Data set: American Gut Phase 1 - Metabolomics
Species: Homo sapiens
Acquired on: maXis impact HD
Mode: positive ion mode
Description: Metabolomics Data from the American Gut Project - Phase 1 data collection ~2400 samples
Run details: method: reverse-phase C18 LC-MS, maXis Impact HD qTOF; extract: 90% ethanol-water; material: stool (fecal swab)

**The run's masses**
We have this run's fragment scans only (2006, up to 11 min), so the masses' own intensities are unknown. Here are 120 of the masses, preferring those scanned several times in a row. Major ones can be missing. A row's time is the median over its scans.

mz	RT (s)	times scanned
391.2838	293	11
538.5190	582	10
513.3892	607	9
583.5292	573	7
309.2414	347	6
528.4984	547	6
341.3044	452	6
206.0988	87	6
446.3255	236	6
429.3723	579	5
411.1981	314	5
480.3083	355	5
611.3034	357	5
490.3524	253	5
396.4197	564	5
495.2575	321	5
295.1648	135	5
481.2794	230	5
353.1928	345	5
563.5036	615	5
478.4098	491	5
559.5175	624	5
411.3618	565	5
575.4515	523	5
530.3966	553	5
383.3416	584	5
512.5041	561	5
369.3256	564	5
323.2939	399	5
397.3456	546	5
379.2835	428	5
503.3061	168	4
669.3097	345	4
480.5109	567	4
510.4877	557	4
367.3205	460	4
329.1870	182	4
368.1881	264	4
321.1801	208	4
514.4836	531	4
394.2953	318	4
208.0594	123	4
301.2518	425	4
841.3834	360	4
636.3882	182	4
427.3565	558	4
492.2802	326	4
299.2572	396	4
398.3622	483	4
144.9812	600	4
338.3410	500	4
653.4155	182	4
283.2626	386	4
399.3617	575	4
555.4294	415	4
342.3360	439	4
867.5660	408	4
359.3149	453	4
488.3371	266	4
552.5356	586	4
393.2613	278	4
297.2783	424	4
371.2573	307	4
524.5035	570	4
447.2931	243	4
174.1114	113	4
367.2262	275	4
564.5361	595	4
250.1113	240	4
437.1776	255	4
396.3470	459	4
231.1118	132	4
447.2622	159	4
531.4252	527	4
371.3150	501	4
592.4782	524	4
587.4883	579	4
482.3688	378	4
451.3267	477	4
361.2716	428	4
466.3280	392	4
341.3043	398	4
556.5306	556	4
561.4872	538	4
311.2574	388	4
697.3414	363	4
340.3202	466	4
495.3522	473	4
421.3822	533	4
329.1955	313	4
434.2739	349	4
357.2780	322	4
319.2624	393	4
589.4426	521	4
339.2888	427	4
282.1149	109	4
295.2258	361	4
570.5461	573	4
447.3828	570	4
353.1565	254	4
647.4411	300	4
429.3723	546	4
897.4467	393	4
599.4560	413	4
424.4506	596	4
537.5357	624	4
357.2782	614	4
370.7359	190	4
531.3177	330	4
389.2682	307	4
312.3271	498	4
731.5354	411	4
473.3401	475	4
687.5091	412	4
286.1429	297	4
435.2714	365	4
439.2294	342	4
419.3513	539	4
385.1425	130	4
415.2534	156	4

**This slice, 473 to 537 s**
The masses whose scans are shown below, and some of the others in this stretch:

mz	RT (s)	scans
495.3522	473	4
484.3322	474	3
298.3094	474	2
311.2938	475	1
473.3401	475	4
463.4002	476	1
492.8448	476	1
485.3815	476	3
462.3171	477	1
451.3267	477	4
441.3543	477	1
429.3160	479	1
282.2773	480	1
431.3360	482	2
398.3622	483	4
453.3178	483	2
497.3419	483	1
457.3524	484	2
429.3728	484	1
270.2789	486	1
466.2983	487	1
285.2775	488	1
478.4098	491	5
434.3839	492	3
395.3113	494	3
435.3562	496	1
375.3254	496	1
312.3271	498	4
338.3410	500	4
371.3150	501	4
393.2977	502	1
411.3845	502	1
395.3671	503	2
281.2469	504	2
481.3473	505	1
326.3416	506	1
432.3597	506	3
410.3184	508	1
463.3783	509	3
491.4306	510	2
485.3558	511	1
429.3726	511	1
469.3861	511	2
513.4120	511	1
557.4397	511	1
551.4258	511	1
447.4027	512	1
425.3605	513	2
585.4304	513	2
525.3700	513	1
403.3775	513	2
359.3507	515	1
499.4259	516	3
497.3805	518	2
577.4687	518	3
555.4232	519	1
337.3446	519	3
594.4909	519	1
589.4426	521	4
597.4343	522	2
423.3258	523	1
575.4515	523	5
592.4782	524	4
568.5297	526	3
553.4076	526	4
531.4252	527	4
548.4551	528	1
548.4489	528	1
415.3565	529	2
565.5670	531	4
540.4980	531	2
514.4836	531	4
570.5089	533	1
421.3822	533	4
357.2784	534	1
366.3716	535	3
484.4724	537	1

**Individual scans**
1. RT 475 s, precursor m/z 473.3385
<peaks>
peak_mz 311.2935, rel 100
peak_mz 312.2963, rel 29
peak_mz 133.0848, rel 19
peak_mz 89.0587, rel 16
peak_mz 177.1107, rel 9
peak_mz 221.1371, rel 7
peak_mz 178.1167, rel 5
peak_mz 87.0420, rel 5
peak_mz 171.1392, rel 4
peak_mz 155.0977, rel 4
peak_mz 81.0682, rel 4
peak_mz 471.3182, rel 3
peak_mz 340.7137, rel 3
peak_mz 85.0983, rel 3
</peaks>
[M+Na]+ of C31H46O2; a weak lead is Phylloquinone, CC(=CCC1=C(C)C(=O)c2ccccc2C1=O)CCCC(C)CCCC(C)CCCC(C)C or something close to it. A better scan would help confirm this. (p = 0.54).
Peaks:
m/z 311.2935 C20H39O2+ loss of C11H7Na

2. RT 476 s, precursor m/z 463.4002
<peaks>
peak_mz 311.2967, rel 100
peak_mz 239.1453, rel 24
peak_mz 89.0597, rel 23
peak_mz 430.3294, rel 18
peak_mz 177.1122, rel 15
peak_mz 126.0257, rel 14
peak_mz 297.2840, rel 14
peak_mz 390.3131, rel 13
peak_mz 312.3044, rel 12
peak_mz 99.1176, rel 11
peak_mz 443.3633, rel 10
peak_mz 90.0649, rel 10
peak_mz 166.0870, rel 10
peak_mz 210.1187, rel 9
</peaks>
The ion is C26H55O6+. A better scan would help confirm this. Some main peaks are unassigned, so the spectrum may be mixed.

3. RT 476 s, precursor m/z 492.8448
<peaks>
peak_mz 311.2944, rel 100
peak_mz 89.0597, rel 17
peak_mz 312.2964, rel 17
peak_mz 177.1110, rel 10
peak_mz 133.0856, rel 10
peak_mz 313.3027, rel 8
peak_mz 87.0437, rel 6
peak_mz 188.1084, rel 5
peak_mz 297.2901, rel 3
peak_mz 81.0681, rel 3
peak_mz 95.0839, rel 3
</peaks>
Low-mass fragments fit 89.0597 C4H9O2+, 87.0437 C4H7O2+. No formula scored well. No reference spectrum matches.

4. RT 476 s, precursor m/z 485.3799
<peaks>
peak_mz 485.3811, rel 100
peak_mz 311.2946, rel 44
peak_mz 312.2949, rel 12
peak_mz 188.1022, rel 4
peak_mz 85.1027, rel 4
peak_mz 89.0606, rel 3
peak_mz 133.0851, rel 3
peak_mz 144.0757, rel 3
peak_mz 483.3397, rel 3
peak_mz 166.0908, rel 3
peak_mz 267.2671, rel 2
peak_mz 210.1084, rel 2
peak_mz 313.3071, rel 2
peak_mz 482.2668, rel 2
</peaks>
Tentative composition C28H53O6+. A better scan would help confirm this. (p = 0.81).
Candidates for C28H52O6 [M+H]+, with the chance of each:
C=C(C)C(=O)OCCOCCOCCOC(=O)CCCCCCCCCCCCCCCCC (0.15)
other (0.85)
Peaks:
m/z 267.2671 C18H35O+
m/z 311.2946 C20H39O2+ loss of C8H14O4
m/z 313.3071 C20H41O2+ loss of C8H12O4
m/z 485.3811 C28H53O6+ precursor

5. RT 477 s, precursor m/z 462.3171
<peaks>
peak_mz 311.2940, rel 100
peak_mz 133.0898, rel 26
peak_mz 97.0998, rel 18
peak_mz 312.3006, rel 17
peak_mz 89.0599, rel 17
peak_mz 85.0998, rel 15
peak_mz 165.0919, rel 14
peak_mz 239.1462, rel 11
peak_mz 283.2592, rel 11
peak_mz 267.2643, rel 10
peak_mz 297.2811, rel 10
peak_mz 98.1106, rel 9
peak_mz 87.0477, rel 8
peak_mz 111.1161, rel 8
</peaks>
Tentative composition C27H44NO5+. A better scan would help confirm this. (p = 0.81).
Candidates for C27H40O5 [M+NH4]+, with the chance of each:
Nummularogenin, CC1CCC2(OC1)OC1CC3C4CCC5CC(O)C(=O)CC5(C)C4CC(=O)C3(C)C1C2C (0.07)
CC1CCC2(OC1)OC1CC3C4CCC5CC(O)CCC5(C)C4C(=O)C(=O)C3(C)C1C2C (0.06)
Kammogenin, CC1CCC2(OC1)OC1CC3C4CC=C5CC(O)C(O)CC5(C)C4CC(=O)C3(C)C1C2C (0.05)
CC1COC2(OC3CC4C5CCC6CC(O)CCC6(C)C5CC(=O)C4(C)C3C2C)C(=O)C1 (0.03)
other (0.79)
Peaks:
m/z 85.0998 C6H13+
m/z 97.0998 C7H13+
m/z 111.1161 C8H15+
m/z 267.2643 C18H35O+ loss of C9H9NO4
m/z 283.2592 C18H35O2+ loss of C9H9NO3
m/z 311.2940 C20H39O2+ loss of C7H5NO3

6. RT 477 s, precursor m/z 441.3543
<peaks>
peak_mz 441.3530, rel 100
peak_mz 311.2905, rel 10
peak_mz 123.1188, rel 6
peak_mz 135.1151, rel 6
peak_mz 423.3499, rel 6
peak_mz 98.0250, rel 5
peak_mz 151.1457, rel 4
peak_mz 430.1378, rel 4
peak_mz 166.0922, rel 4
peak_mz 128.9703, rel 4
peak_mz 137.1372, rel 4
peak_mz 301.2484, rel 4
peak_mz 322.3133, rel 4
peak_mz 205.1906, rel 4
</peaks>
Tentative composition C26H49O5+. A better scan would help confirm this.

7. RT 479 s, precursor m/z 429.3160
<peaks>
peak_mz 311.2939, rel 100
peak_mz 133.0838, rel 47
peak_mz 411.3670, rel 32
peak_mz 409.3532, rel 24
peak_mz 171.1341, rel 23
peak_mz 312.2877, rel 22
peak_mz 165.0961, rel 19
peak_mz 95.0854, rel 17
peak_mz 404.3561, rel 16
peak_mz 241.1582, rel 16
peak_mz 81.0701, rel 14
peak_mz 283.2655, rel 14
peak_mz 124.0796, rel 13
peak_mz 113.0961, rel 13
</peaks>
Low-mass fragments fit 95.0854 C7H11+, 81.0701 C6H9+. No formula scored well. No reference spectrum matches.

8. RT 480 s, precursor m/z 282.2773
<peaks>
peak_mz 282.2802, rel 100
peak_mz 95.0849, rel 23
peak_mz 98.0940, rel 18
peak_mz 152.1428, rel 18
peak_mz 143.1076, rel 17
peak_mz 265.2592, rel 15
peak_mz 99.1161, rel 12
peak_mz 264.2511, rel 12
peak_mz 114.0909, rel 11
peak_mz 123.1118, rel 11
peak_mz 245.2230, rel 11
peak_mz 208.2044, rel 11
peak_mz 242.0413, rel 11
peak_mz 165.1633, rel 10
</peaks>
Tentative composition C18H36NO+.

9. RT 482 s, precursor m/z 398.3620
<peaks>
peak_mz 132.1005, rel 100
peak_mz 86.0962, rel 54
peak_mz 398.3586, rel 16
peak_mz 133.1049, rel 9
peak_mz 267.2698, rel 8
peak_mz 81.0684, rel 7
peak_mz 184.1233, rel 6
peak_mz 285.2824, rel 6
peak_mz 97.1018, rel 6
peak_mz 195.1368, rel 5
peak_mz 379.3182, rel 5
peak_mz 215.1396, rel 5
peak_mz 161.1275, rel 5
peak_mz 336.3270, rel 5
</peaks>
Ion C24H48NO3+, likely [M+H]+ of C24H47NO3; structure open. (p = 0.95). Likely class: Carboxylic acids and derivatives.
Candidates for C24H47NO3 [M+H]+, with the chance of each:
4-methyl-2-(octadecanoylamino)pentanoic acid, CCCCCCCCCCCCCCCCCC(=O)NC(CC(C)C)C(=O)O (0.35)
3-methyl-2-(octadecanoylamino)pentanoic acid, CCCCCCCCCCCCCCCCCC(=O)NC(C(=O)O)C(C)CC (0.05)
other (0.60)
Peaks:
m/z 81.0684 C6H9+
m/z 86.0962 C5H12N+
m/z 97.1018 C7H13+
m/z 132.1005 C6H14NO2+
m/z 195.1368 C12H19O2+
m/z 336.3270 C22H42NO+ loss of C2H6O2
m/z 398.3586 C24H48NO3+ precursor

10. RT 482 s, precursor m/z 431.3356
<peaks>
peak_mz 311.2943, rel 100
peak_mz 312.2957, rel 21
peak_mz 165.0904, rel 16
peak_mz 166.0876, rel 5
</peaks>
[M+H]+ of C24H46O6; a weak lead is 2-[2-(2-octadecanoyloxyethoxy)ethoxy]acetic acid, CCCCCCCCCCCCCCCCCC(=O)OCCOCCOCC(=O)O or something close to it. (p = 0.59).
Peaks:
m/z 165.0904 C10H13O2+
m/z 311.2943 C20H39O2+ loss of C4H8O4

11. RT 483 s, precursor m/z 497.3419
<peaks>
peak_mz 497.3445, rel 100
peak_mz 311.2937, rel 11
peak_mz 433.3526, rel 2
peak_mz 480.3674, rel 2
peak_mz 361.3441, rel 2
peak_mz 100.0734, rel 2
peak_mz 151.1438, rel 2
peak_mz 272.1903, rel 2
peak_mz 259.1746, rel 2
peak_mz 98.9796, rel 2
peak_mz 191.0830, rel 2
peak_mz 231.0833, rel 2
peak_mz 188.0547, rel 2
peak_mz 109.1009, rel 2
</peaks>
Tentative composition C26H50NaO7+. This ion alone may not settle the call. (p = 0.83).
Peaks:
m/z 109.1009 C8H13+
m/z 311.2937 C20H39O2+ loss of C6H11NaO5
m/z 433.3526 C24H49O6+ loss of C2HNaO
m/z 497.3445 C26H50NaO7+ precursor

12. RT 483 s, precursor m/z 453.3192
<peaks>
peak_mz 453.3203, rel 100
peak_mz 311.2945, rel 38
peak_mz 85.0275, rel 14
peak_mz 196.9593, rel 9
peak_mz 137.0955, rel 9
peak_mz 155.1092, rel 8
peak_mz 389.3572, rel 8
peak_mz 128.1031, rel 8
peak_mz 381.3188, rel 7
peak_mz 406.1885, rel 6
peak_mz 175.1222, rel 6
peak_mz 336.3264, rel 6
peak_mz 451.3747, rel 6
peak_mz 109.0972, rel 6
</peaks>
Elutes with scan 10, and the two masses fit one molecule, C24H46O6, as [M+H]+ there and [M+Na]+ here. From this scan alone: Tentative composition C26H45O6+. A better scan would help confirm this.

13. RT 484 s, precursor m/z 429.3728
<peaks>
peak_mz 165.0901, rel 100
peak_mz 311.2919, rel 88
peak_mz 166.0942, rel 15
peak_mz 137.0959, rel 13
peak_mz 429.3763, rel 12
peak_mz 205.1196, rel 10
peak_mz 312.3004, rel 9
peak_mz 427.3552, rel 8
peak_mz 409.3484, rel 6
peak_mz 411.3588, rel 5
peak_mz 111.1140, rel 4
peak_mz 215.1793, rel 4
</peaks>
Tentative composition C29H49O2+. A better scan would help confirm this. (p = 0.87).
Peaks:
m/z 137.0959 C9H13O+
m/z 165.0901 C10H13O2+
m/z 205.1196 C13H17O2+
m/z 311.2919 C20H39O2+ loss of C9H10
m/z 411.3588 C29H47O+ loss of H2O

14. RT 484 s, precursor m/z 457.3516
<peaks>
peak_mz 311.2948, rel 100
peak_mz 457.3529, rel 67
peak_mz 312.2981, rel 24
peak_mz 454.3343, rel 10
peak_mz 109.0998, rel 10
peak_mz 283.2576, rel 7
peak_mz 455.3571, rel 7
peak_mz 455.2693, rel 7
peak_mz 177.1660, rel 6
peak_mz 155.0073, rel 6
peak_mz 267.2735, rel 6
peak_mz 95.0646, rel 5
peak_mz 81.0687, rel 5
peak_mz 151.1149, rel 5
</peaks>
Tentative composition C26H49O6+. A better scan would help confirm this. (p = 0.88).
Peaks:
m/z 81.0687 C6H9+
m/z 109.0998 C8H13+
m/z 311.2948 C20H39O2+ loss of C6H10O4
m/z 457.3529 C26H49O6+ precursor

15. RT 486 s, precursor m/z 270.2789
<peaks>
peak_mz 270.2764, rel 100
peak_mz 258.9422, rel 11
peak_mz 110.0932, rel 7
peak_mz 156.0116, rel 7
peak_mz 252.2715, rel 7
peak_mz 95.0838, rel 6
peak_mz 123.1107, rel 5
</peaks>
The ion is C17H36NO+. A better scan would help confirm this.

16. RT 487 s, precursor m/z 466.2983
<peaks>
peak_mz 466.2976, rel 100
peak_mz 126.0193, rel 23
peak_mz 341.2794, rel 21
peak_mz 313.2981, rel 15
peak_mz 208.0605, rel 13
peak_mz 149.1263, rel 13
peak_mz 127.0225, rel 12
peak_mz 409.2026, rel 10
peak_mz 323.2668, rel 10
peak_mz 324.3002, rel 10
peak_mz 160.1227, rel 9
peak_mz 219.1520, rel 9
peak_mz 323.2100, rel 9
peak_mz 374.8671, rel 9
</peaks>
[M+H-H2O]+ of C26H45NO5S; a weak lead is Taurolithocholic acid, CC(CCC(=O)NCCS(=O)(=O)O)C1CCC2C3CCC4CC(O)CCC4(C)C3CCC12C or something close to it. (p = 0.62).
Candidates for C26H45NO5S [M+H-H2O]+, with the chance of each:
Taurolithocholic acid, CC(CCC(=O)NCCS(=O)(=O)O)C1CCC2C3CCC4CC(O)CCC4(C)C3CCC12C (0.12)
other (0.88)
Peaks:
m/z 126.0193 C5H4NO3+
m/z 208.0605 C10H10NO4+
m/z 341.2794 C24H37O+ loss of C2H7NO3S
m/z 466.2976 C26H44NO4S+ precursor

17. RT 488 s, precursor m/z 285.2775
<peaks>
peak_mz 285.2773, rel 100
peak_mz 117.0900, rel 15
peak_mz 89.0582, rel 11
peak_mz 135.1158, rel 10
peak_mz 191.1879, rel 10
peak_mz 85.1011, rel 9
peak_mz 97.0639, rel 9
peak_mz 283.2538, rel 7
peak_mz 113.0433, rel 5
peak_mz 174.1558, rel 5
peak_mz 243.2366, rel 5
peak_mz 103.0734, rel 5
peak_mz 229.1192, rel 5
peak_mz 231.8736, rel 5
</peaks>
Ion C18H37O2+, likely [M+H]+ of C18H36O2; structure open. (p = 0.83). Likely class: Fatty Acyls.
Candidates for C18H36O2 [M+H]+, with the chance of each:
7,15-dimethylhexadecanoic acid, CC(C)CCCCCCCC(C)CCCCCC(=O)O (0.16)
stearic acid, CCCCCCCCCCCCCCCCCC(=O)O (0.10)
ethyl hexadecanoate, CCCCCCCCCCCCCCCC(=O)OCC (0.03)
other (0.71)
Peaks:
m/z 85.1011 C6H13+
m/z 97.0639 C6H9O+
m/z 103.0734 C5H11O2+ loss of C13H26
m/z 117.0900 C6H13O2+ loss of C12H24
m/z 135.1158 C10H15+
m/z 285.2773 C18H37O2+ precursor

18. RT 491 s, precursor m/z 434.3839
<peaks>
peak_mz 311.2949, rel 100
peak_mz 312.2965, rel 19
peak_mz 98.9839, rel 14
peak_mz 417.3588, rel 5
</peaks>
The ion is C24H52NO5+. Some main peaks are unassigned, so the spectrum may be mixed.

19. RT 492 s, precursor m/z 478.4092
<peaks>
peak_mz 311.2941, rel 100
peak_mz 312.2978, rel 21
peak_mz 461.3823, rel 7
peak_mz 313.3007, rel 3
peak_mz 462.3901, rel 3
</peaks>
The ion is C26H56NO6+. Some main peaks are unassigned, so the spectrum may be mixed.

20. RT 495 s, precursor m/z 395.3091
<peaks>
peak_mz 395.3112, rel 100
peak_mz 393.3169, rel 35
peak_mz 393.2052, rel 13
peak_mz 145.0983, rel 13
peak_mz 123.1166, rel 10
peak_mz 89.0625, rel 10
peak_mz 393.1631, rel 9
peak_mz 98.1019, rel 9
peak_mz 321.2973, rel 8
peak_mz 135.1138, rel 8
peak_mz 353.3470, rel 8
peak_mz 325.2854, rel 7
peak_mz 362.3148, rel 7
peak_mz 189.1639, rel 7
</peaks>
Tentative composition C22H44NaO4+. This ion alone may not settle the call.

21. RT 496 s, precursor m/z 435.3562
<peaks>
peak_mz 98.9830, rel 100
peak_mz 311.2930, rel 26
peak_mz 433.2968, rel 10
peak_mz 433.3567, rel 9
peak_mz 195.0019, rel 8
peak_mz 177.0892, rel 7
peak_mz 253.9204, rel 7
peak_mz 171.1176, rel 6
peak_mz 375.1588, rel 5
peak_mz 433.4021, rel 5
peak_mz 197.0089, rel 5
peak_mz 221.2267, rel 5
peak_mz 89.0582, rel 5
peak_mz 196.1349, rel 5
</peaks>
[M+H]+ of C24H51O4P; best candidate, uncertain: Tris(2-ethylhexyl)phosphate, CCCCC(CC)COP(=O)(OCC(CC)CCCC)OCC(CC)CCCC. (p = 0.53). Likely class: Organic phosphoric acids and derivatives. A better scan would help confirm this.
Candidates for C24H51O4P [M+H]+, with the chance of each:
Tris(2-ethylhexyl)phosphate, CCCCC(CC)COP(=O)(OCC(CC)CCCC)OCC(CC)CCCC (0.53)
trioctyl phosphate, CCCCCCCCOP(=O)(OCCCCCCCC)OCCCCCCCC (0.06)
other (0.41)
Peaks:
m/z 98.9830 H4O4P+
m/z 221.2267 C16H29+

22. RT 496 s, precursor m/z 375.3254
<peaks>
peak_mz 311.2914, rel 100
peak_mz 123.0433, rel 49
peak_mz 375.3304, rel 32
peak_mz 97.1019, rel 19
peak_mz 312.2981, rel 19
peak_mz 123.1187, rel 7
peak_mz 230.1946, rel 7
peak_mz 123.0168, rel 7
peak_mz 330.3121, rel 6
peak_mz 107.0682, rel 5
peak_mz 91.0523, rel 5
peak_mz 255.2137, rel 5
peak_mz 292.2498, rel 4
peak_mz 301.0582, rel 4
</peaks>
Low-mass fragments fit 107.0682 C4H11O3+, 97.1019 C7H13+. No formula scored well. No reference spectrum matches.

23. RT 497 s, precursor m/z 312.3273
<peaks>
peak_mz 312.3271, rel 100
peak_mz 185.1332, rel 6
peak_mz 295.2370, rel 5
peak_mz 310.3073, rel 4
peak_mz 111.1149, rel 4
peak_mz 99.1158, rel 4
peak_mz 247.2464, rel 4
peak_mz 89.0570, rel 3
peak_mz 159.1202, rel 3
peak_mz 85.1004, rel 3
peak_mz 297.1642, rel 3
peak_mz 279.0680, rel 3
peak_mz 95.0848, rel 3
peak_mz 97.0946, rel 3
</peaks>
Tentative composition C20H42NO+. A better scan would help confirm this.

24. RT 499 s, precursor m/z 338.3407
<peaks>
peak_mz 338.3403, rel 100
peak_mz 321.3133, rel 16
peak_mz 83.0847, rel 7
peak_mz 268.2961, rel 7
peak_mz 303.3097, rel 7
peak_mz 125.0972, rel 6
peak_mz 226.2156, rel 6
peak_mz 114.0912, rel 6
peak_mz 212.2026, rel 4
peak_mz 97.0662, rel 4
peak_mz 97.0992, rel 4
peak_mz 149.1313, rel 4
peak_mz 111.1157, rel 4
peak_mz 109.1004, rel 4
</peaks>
Tentatively the lipid FA 22:1 amide (C22H43NO, [M+H]+). (p = 0.62).
Peaks:
m/z 83.0847 C6H11+
m/z 97.0992 C7H13+
m/z 109.1004 C8H13+
m/z 111.1157 C8H15+
m/z 114.0912 C6H12NO+
m/z 149.1313 C11H17+
m/z 226.2156 C14H28NO+ loss of C8H16
m/z 268.2961 C18H38N+ loss of C4H6O
m/z 321.3133 C22H41O+ loss of NH3
m/z 338.3403 C22H44NO+ precursor

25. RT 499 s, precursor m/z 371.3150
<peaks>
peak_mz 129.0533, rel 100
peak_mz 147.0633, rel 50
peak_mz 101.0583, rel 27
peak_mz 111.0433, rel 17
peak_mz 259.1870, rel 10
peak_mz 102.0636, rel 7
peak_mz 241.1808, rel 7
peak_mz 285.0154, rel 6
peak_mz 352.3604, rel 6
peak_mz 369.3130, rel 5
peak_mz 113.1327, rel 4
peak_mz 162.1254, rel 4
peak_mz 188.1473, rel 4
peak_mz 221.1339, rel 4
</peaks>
Level 3: C22H42O4 | [M+H]+ | Di(2-ethylhexyl) adipate or isomer | C(OC(=O)CCCCC(=O)OCC(CC)CCCC)C(CC)CCCC. Belongs to Lipids and lipid-like molecules / Fatty Acyls.
Peaks:
m/z 101.0583 C5H9O2+
m/z 111.0433 C6H7O2+
m/z 129.0533 C6H9O3+
m/z 147.0633 C6H11O4+
m/z 259.1870 C14H27O4+ loss of C8H16

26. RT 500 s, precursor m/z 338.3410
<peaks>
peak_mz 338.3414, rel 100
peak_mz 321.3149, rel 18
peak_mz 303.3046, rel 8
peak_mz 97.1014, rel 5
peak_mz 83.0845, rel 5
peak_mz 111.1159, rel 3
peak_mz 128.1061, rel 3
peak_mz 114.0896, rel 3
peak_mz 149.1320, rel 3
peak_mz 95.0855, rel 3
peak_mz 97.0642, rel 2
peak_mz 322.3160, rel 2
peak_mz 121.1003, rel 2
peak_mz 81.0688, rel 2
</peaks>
Lipid FA 22:1 amide (C22H43NO, [M+H]+), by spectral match. Double-bond position and branching are not determined. Compound class: fatty acid amide.
Peaks:
m/z 81.0688 C6H9+
m/z 83.0845 C6H11+
m/z 95.0855 C7H11+
m/z 97.0642 C6H9O+
m/z 97.1014 C7H13+
m/z 111.1159 C8H15+
m/z 114.0896 C6H12NO+
m/z 121.1003 C9H13+
m/z 128.1061 C7H14NO+
m/z 149.1320 C11H17+
m/z 303.3046 C22H39+ loss of H2O + NH3
m/z 321.3149 C22H41O+ loss of NH3
m/z 338.3414 C22H44NO+ precursor

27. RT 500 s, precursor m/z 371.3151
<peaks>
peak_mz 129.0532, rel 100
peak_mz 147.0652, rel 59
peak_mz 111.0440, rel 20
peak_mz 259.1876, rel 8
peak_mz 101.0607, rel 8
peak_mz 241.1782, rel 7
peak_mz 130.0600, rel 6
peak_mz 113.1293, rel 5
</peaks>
Level 3: C22H42O4 | [M+H]+ | Di(2-ethylhexyl) adipate or isomer | CCCCC(CC)COC(=O)CCCCC(=O)OCC(CC)CCCC. Class: Lipids and lipid-like molecules / Fatty Acyls.
Peaks:
m/z 111.0440 C6H7O2+
m/z 129.0532 C6H9O3+
m/z 147.0652 C6H11O4+
m/z 241.1782 C14H25O3+ loss of C8H18O
m/z 259.1876 C14H27O4+ loss of C8H16

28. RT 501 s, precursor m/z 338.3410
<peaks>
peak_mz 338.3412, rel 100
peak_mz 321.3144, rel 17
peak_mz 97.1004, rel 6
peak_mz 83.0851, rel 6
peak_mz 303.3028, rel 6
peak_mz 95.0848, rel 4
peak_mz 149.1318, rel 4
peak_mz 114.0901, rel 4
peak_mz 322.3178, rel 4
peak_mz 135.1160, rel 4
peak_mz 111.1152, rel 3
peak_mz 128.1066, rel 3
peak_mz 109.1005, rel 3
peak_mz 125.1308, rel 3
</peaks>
FA 22:1 amide, C22H43NO, [M+H]+ (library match). Belongs to fatty acid amide.
Peaks:
m/z 83.0851 C6H11+
m/z 95.0848 C7H11+
m/z 97.1004 C7H13+
m/z 109.1005 C8H13+
m/z 111.1152 C8H15+
m/z 114.0901 C6H12NO+
m/z 125.1308 C9H17+
m/z 128.1066 C7H14NO+
m/z 135.1160 C10H15+
m/z 149.1318 C11H17+
m/z 303.3028 C22H39+ loss of H2O + NH3
m/z 321.3144 C22H41O+ loss of NH3
m/z 338.3412 C22H44NO+ precursor

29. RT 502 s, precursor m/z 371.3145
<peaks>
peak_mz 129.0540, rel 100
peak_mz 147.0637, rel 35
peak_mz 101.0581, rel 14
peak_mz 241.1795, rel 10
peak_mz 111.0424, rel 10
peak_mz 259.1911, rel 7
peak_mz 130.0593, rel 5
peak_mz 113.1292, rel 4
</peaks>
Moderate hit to Di(2-ethylhexyl) adipate, CCCCC(CC)COC(=O)CCCCC(=O)OCC(CC)CCCC; C22H42O4 as [M+H]+. The formula is firmer than the structure. Belongs to Lipids and lipid-like molecules / Fatty Acyls.
Peaks:
m/z 101.0581 C5H9O2+
m/z 111.0424 C6H7O2+
m/z 129.0540 C6H9O3+
m/z 147.0637 C6H11O4+
m/z 241.1795 C14H25O3+ loss of C8H18O
m/z 259.1911 C14H27O4+ loss of C8H16

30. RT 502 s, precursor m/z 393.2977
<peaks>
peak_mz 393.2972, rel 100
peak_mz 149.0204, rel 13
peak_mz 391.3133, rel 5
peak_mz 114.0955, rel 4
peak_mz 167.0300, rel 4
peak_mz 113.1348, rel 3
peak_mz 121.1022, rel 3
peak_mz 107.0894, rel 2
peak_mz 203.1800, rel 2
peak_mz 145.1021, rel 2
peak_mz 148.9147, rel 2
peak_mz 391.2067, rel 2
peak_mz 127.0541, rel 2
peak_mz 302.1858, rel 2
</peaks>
Appears at about the same time as scan 25, and together they fit one molecule, C22H42O4, as [M+H]+ there and [M+Na]+ here. Without that clue: Tentative composition C24H41O4+. A better scan would help confirm this.

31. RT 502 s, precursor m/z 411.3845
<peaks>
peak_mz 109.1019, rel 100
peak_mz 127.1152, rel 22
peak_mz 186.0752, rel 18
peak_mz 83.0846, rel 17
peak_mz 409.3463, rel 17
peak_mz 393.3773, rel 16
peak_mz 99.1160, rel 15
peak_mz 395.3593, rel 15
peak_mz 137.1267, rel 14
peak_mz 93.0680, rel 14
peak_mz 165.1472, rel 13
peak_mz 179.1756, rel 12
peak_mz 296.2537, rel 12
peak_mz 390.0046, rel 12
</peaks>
The ion is C26H51O3+. A better scan would help confirm this.

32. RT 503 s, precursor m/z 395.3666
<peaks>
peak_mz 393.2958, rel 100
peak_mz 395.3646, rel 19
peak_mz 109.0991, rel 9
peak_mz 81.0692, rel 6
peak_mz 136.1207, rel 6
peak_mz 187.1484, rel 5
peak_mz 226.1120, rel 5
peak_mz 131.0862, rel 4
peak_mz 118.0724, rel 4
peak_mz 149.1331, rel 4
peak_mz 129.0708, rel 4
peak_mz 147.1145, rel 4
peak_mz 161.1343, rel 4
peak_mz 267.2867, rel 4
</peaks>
Tentative composition C29H47+. A better scan would help confirm this. Some main peaks are unassigned, so the spectrum may be mixed.

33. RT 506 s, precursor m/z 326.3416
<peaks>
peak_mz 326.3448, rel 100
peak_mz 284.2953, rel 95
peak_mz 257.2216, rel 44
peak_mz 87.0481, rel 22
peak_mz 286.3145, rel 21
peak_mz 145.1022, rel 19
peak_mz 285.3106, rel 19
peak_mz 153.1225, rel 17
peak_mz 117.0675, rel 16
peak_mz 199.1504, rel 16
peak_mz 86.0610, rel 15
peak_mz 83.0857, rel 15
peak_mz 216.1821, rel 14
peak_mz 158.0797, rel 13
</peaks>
Precursor loses C3H6 to 284.2953. Low-mass fragments fit 86.0610 C4H8NO+, 83.0857 C6H11+. No formula scored well. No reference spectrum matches.

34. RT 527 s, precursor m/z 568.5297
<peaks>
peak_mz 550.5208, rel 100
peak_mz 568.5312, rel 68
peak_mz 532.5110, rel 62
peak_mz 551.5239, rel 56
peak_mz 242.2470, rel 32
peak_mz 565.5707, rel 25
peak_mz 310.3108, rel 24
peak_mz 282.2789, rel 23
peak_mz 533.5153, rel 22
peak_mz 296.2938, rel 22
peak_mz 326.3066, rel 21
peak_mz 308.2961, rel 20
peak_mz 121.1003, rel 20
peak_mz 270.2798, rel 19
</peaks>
Tentative composition C35H70NO4+.

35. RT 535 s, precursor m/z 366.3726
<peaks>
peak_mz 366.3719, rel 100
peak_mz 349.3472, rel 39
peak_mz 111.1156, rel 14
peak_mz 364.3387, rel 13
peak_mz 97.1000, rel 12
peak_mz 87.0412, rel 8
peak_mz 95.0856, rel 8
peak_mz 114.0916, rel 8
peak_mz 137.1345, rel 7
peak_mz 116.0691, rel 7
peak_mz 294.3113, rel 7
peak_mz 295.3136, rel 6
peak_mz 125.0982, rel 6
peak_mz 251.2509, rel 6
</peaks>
The ion is C24H48NO+. (p = 0.91).
Peaks:
m/z 95.0856 C7H11+
m/z 97.1000 C7H13+
m/z 111.1156 C8H15+
m/z 114.0916 C6H12NO+
m/z 294.3113 C20H40N+ loss of C4H8O
m/z 349.3472 C24H45O+ loss of NH3
m/z 366.3719 C24H48NO+ precursor

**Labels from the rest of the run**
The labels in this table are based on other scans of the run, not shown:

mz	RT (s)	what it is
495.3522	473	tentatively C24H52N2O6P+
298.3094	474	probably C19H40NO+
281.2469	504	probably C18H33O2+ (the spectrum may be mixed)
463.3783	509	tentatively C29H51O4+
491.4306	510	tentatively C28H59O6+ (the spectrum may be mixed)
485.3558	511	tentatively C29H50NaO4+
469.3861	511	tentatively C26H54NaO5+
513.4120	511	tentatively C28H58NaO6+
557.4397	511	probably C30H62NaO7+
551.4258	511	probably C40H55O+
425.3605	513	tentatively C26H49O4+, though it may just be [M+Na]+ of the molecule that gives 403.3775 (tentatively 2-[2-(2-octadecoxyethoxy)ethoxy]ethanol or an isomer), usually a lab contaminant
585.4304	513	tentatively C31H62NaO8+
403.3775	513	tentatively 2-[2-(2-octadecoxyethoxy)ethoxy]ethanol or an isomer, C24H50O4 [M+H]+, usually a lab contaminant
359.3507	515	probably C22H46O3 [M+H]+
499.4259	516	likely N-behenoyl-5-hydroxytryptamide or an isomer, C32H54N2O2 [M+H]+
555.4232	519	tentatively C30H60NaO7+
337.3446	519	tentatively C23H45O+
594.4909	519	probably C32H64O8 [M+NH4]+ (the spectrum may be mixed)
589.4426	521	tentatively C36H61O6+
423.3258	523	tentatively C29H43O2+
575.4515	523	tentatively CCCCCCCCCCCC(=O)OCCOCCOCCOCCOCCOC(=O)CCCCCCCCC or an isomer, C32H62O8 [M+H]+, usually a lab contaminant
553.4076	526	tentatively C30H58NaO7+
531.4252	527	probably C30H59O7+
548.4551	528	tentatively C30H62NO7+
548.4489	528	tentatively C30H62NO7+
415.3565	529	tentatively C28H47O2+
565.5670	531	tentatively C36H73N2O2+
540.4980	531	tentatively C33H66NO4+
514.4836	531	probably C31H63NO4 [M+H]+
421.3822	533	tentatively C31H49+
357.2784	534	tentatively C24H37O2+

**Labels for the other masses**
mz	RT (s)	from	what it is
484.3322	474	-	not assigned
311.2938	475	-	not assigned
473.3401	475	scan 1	tentatively Phylloquinone or an isomer, C31H46O2 [M+Na]+
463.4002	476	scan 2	probably C26H55O6+ (the spectrum may be mixed)
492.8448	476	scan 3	not assigned
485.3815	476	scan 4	tentatively C28H53O6+
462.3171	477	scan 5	tentatively C27H44NO5+
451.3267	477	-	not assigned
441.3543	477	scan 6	tentatively C26H49O5+
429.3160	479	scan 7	not assigned
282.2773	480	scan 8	tentatively C18H36NO+
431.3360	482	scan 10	tentatively 2-[2-(2-octadecanoyloxyethoxy)ethoxy]acetic acid or an isomer, C24H46O6 [M+H]+, usually a lab contaminant
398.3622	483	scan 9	probably C24H47NO3 [M+H]+
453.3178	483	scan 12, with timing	tentatively C26H45O6+, though it may just be [M+Na]+ of the molecule that gives 431.3360 (C24H46O6), usually a lab contaminant
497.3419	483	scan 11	tentatively C26H50NaO7+
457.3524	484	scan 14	tentatively C26H49O6+
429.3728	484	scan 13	tentatively C29H49O2+
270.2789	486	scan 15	probably C17H36NO+
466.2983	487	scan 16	tentatively Taurolithocholic acid or an isomer, C26H45NO5S [M+H-H2O]+
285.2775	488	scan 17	probably C18H36O2 [M+H]+
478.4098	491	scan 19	probably C26H56NO6+ (the spectrum may be mixed)
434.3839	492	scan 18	probably C24H52NO5+ (the spectrum may be mixed)
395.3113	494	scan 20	tentatively C22H44NaO4+
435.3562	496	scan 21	tentatively Tris(2-ethylhexyl)phosphate, C24H51O4P [M+H]+, usually a lab contaminant
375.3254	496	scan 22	not assigned
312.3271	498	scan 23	tentatively C20H42NO+
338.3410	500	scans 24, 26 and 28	putatively FA 22:1 amide, C22H43NO [M+H]+, usually a lab contaminant
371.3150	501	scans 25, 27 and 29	tentatively Di(2-ethylhexyl) adipate or an isomer, C22H42O4 [M+H]+, usually a lab contaminant
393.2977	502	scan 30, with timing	tentatively C24H41O4+, though it may just be [M+Na]+ of the molecule that gives 371.3150 (tentatively Di(2-ethylhexyl) adipate or an isomer), usually a lab contaminant
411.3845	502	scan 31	probably C26H51O3+
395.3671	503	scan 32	tentatively C29H47+ (the spectrum may be mixed)
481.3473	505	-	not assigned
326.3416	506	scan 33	not assigned
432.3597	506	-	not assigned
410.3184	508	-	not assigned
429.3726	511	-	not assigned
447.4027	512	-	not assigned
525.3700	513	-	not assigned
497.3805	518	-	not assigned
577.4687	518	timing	probably [M+H]+ of the molecule that gives 594.4909 (C32H64O8)
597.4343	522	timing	probably [M+Na]+ of the molecule that gives 575.4515 (C32H62O8), usually a lab contaminant
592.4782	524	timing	probably [M+NH4]+ of the molecule that gives 575.4515 (C32H62O8), usually a lab contaminant
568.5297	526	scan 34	tentatively C35H70NO4+
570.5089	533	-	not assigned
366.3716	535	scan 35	C24H48NO+
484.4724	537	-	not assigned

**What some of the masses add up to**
- At 519 s, 2 masses probably come from one molecule, C32H64O8: 594.4909 [M+NH4]+ and 577.4687 [M+H]+.
- At 523 s, 3 masses probably come from one molecule, tentatively CCCCCCCCCCCC(=O)OCCOCCOCCOCCOCCOC(=O)CCCCCCCCC or an isomer (C32H62O8), usually a lab contaminant: 575.4515 [M+H]+, 597.4343 [M+Na]+ and 592.4782 [M+NH4]+.